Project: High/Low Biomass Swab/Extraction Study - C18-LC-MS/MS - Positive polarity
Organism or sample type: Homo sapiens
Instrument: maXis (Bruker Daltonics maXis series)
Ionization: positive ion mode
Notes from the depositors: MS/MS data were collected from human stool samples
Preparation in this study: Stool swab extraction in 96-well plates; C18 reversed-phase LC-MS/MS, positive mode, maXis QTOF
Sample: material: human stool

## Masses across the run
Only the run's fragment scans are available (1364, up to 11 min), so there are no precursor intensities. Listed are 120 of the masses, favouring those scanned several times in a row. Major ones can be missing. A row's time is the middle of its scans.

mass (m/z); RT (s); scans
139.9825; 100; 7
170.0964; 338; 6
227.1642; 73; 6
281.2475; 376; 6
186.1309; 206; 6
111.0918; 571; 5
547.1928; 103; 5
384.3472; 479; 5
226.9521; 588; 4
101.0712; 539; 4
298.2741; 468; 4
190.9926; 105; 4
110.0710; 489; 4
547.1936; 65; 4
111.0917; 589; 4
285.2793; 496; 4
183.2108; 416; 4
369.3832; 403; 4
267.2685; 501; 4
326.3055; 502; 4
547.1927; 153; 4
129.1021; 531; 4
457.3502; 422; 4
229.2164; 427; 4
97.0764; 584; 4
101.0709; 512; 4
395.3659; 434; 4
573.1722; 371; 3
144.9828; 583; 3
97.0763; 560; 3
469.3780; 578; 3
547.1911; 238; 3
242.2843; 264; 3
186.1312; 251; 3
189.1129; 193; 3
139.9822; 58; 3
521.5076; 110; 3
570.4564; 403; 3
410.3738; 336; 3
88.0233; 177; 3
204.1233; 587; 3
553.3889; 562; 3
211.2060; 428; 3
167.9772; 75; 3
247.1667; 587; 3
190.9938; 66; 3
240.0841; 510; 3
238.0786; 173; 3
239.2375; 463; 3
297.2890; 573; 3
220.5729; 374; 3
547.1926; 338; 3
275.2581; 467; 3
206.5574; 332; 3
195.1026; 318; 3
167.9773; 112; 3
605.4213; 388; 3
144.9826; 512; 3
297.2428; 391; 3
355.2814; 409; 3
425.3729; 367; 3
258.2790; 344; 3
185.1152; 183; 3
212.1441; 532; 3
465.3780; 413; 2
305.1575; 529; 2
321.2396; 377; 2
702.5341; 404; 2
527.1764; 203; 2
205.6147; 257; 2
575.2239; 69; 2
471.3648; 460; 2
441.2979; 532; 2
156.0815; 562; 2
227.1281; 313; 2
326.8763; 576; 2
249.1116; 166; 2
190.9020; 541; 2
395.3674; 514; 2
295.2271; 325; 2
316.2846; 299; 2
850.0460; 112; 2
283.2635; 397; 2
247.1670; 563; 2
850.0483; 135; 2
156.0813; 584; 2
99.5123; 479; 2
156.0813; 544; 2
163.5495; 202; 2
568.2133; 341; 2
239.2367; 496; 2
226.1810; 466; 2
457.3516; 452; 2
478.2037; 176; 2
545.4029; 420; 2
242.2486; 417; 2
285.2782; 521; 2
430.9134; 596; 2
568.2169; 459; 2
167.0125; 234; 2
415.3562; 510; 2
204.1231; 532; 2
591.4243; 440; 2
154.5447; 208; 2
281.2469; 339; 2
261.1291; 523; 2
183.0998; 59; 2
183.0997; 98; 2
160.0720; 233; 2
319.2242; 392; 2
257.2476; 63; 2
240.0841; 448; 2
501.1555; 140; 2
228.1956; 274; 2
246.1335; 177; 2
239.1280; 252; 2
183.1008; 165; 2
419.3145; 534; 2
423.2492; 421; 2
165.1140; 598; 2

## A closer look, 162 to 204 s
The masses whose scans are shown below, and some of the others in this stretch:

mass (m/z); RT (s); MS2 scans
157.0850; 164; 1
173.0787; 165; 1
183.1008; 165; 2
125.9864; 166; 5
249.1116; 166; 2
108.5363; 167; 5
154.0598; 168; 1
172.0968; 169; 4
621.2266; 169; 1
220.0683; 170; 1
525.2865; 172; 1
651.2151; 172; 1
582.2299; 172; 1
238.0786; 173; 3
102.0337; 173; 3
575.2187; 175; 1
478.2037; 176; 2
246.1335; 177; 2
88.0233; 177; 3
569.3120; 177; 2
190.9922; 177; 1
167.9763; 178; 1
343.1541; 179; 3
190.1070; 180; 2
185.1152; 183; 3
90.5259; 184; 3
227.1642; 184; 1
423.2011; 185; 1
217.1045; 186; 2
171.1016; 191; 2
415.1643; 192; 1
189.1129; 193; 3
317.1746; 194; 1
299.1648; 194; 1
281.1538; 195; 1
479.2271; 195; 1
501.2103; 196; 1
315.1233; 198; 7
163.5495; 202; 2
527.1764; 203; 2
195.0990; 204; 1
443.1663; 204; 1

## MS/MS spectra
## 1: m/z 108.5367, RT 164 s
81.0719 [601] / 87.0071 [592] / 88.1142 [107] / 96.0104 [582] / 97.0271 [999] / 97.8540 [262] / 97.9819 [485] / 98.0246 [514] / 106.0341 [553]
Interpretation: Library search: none. No formula scored well.

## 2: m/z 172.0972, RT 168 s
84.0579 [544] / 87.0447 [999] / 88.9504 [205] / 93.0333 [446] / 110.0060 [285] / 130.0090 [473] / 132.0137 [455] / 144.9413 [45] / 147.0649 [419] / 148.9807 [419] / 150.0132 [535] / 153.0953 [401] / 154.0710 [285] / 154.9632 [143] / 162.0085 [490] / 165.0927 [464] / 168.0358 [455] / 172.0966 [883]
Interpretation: Tentative composition C8H14NO3+. Much of the strong signal is not assigned to this ion.

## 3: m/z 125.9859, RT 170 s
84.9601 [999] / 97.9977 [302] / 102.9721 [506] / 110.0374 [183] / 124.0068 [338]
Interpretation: Likely calcium adduct ion: CaC3H4NO2+. A better scan would help confirm this.

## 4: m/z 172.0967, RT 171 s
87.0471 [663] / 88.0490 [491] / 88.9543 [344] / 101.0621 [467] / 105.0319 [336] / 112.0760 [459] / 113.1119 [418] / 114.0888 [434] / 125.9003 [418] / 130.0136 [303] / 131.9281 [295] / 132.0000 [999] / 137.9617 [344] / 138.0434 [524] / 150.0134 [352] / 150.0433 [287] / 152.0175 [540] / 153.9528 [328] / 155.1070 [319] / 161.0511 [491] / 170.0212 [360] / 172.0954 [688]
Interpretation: Tentative composition C8H14NO3+. A better scan would help confirm this. Much of the strong signal is not assigned to this ion.

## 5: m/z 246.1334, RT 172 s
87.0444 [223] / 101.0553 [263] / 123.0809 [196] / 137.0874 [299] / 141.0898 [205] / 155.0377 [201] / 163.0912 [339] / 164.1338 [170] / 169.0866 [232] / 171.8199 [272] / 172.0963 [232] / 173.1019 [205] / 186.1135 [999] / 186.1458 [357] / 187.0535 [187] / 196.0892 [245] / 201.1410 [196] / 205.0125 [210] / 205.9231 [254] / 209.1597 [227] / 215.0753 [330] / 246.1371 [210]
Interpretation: Tentative composition C11H20NO5+. Much of the strong signal is not assigned to this ion.

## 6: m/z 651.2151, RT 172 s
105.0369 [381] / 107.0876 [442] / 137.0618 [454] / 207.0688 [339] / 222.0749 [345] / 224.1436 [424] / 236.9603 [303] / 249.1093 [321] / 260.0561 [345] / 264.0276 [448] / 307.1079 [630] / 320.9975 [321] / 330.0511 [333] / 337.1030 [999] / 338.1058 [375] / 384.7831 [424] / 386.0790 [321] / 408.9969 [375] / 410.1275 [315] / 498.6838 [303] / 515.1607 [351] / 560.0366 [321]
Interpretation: Tentative composition C36H36NaO10+. Another ion of the same compound would help confirm this.
Fragment ions: 249.1093 = C12H18NaO4+ | 307.1079 = C21H16NaO+

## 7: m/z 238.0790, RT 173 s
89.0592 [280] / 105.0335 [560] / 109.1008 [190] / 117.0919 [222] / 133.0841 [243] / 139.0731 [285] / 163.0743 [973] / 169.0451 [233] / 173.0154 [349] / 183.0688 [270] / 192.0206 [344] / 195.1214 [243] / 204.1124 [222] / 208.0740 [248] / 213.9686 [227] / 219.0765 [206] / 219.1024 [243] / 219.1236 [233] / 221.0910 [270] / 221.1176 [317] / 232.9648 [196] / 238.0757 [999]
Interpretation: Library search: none. No formula scored well. By mass alone: 89.0592 C4H9O2+. Possible markers: 89.0592 (polyethylene glycol unit).

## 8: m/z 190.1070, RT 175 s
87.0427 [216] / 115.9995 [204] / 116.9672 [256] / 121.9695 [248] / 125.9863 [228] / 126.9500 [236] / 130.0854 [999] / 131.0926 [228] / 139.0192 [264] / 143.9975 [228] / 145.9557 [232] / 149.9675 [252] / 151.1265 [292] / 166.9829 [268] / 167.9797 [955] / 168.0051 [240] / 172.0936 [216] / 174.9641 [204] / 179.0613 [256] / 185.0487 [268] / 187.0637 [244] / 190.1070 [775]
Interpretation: Tentative composition C8H16NO4+. Much of the strong signal is not assigned to this ion.

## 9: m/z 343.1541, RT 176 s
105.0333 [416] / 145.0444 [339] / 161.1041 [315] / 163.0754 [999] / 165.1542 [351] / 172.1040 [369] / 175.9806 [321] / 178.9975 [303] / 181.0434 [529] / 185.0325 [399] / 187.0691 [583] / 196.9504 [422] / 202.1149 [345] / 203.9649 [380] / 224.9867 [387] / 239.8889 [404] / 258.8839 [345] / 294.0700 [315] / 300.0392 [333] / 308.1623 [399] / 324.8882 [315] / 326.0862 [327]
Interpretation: Tentative composition C20H23O5+. A better scan would help confirm this. Much of the strong signal is not assigned to this ion.

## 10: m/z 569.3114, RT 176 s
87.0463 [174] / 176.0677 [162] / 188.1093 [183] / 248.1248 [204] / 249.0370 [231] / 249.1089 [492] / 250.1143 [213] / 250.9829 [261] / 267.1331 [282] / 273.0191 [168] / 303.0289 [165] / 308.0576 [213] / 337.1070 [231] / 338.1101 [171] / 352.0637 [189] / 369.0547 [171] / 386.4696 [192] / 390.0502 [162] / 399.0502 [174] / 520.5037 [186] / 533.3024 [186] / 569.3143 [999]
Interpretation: Tentative composition C24H50NaO13+. Another ion of the same compound would help confirm this. Much of the strong signal is not assigned to this ion.

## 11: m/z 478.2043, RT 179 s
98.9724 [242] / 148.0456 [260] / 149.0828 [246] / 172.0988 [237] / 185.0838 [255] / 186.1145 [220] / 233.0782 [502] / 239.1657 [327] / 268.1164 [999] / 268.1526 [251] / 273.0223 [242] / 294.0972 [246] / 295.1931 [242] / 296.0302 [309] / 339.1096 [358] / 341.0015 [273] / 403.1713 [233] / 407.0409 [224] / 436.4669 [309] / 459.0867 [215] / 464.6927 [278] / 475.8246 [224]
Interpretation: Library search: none. No formula scored well. Neutral losses: C2H5NO2 to 403.1713.

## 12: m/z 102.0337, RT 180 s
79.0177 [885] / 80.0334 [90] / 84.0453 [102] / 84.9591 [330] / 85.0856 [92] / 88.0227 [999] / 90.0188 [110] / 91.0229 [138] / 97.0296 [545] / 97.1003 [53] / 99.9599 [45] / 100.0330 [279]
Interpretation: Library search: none. No formula scored well.

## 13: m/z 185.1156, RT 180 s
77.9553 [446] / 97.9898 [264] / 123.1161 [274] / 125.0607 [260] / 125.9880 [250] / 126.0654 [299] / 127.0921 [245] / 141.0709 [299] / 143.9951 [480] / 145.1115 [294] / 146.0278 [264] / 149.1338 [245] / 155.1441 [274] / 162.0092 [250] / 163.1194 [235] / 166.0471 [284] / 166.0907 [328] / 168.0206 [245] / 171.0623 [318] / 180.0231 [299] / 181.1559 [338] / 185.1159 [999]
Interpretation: Tentative composition C10H17O3+. A better scan would help confirm this. Much of the strong signal is not assigned to this ion.

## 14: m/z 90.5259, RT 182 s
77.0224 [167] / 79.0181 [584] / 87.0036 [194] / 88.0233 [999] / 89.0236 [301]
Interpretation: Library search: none. No formula scored well.

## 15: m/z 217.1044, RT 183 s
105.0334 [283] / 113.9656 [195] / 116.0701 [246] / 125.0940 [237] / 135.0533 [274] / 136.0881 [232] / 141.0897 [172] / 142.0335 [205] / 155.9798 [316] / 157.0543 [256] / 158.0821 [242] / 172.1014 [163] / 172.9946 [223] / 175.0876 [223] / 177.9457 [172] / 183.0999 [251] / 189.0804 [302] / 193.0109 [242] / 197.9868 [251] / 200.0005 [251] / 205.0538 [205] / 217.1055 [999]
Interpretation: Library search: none. No formula scored well.

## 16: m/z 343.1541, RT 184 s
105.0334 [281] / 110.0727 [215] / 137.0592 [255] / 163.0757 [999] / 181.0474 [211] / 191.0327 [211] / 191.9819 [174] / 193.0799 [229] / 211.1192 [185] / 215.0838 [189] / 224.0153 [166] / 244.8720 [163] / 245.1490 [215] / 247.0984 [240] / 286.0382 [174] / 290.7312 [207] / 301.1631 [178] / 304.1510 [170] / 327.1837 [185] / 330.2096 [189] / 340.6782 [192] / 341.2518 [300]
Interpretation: Tentative composition C20H23O5+. Much of the strong signal is not assigned to this ion.

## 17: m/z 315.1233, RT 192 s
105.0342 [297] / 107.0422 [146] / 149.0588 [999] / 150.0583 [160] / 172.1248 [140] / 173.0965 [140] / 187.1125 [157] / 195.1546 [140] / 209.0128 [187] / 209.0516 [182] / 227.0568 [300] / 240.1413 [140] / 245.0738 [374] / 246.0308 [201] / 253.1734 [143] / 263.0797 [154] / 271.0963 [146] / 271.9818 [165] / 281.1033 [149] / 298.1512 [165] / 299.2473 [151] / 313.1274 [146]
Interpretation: Tentative composition C18H19O5+. Much of the strong signal is not assigned to this ion.

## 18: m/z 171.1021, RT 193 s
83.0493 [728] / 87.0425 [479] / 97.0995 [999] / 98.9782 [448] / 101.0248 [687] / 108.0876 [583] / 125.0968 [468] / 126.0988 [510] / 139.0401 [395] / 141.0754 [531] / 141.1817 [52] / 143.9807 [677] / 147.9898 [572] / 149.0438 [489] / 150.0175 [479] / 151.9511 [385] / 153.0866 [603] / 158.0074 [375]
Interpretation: Tentative composition C9H15O3+. Much of the strong signal is not assigned to this ion.

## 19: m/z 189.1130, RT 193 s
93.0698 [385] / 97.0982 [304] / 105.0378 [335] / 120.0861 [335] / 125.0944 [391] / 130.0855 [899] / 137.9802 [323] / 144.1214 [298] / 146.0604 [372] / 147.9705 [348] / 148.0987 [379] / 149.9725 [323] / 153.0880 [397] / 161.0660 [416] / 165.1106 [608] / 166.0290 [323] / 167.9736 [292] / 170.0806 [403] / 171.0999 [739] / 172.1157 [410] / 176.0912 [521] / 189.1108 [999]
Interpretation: Tentative composition C9H17O4+. Much of the strong signal is not assigned to this ion.

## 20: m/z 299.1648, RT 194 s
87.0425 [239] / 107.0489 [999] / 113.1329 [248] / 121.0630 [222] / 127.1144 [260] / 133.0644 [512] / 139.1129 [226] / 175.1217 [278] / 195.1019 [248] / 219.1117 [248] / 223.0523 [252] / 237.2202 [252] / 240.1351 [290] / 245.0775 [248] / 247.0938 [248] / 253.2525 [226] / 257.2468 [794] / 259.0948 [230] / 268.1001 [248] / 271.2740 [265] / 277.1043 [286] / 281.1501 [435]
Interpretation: Tentative composition C19H23O3+. Possibly formed in the source. Much of the strong signal is not assigned to this ion.

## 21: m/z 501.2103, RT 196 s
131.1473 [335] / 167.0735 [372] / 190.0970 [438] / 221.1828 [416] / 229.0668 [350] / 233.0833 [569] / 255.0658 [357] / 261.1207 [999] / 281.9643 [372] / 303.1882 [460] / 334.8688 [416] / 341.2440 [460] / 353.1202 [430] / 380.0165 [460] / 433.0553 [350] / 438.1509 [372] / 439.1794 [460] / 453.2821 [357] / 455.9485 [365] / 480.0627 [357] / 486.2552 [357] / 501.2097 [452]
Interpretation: Tentative composition C25H34NaO9+. Another ion of the same compound would help confirm this. Much of the strong signal is not assigned to this ion.

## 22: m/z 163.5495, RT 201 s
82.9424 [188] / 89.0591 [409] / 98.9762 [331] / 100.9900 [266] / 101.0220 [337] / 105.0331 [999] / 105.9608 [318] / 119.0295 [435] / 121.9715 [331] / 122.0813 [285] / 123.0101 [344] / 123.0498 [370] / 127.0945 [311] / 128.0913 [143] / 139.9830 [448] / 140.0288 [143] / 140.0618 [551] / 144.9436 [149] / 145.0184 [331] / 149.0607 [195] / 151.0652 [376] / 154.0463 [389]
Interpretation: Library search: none. No formula scored well.

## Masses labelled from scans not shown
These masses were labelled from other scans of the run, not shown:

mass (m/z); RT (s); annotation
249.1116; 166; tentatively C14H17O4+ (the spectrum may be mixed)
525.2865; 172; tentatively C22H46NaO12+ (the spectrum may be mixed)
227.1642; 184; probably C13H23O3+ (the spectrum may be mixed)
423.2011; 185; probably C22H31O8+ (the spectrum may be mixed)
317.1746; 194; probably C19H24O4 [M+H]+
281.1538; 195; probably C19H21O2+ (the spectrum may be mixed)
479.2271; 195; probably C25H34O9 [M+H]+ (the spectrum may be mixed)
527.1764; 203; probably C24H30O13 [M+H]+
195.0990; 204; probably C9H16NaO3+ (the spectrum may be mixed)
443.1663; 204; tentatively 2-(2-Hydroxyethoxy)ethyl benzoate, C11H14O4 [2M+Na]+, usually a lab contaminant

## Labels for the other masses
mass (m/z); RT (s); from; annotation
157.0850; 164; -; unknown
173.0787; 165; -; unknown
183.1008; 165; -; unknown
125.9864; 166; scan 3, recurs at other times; probably a calcium adduct ion (perhaps background, or a peak's tail)
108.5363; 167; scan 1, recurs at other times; unknown (perhaps background, or a peak's tail)
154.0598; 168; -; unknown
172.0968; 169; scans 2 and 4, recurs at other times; tentatively C8H14NO3+ (the spectrum may be mixed) (perhaps background, or a peak's tail)
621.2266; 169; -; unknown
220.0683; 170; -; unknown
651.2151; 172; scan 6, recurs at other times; tentatively C36H36NaO10+ (perhaps background, or a peak's tail)
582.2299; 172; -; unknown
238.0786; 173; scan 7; unknown
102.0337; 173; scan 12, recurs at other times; unknown (perhaps background, or a peak's tail)
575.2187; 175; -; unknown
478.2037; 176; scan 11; unknown
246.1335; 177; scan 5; tentatively C11H20NO5+ (the spectrum may be mixed)
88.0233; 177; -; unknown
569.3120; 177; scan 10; tentatively C24H50NaO13+ (the spectrum may be mixed)
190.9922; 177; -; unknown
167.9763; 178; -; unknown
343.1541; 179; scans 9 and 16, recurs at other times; tentatively C20H23O5+ (the spectrum may be mixed) (perhaps background, or a peak's tail)
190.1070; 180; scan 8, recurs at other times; tentatively C8H16NO4+ (the spectrum may be mixed) (perhaps background, or a peak's tail)
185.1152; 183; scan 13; tentatively C10H17O3+ (the spectrum may be mixed)
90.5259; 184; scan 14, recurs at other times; unknown (perhaps background, or a peak's tail)
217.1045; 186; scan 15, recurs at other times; unknown (perhaps background, or a peak's tail)
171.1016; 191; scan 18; tentatively C9H15O3+ (the spectrum may be mixed)
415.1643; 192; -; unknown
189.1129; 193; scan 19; tentatively C9H17O4+ (the spectrum may be mixed)
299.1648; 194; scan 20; tentatively C19H23O3+ (the spectrum may be mixed)
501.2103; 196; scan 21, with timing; probably [M+Na]+ of the molecule that gives 479.2271 (C25H34O9)
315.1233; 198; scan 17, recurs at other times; tentatively C18H19O5+ (the spectrum may be mixed) (perhaps background, or a peak's tail)
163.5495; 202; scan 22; unknown

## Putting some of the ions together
- At 195 s, 2 masses probably come from one molecule, C25H34O9: 479.2271 [M+H]+ and 501.2103 [M+Na]+.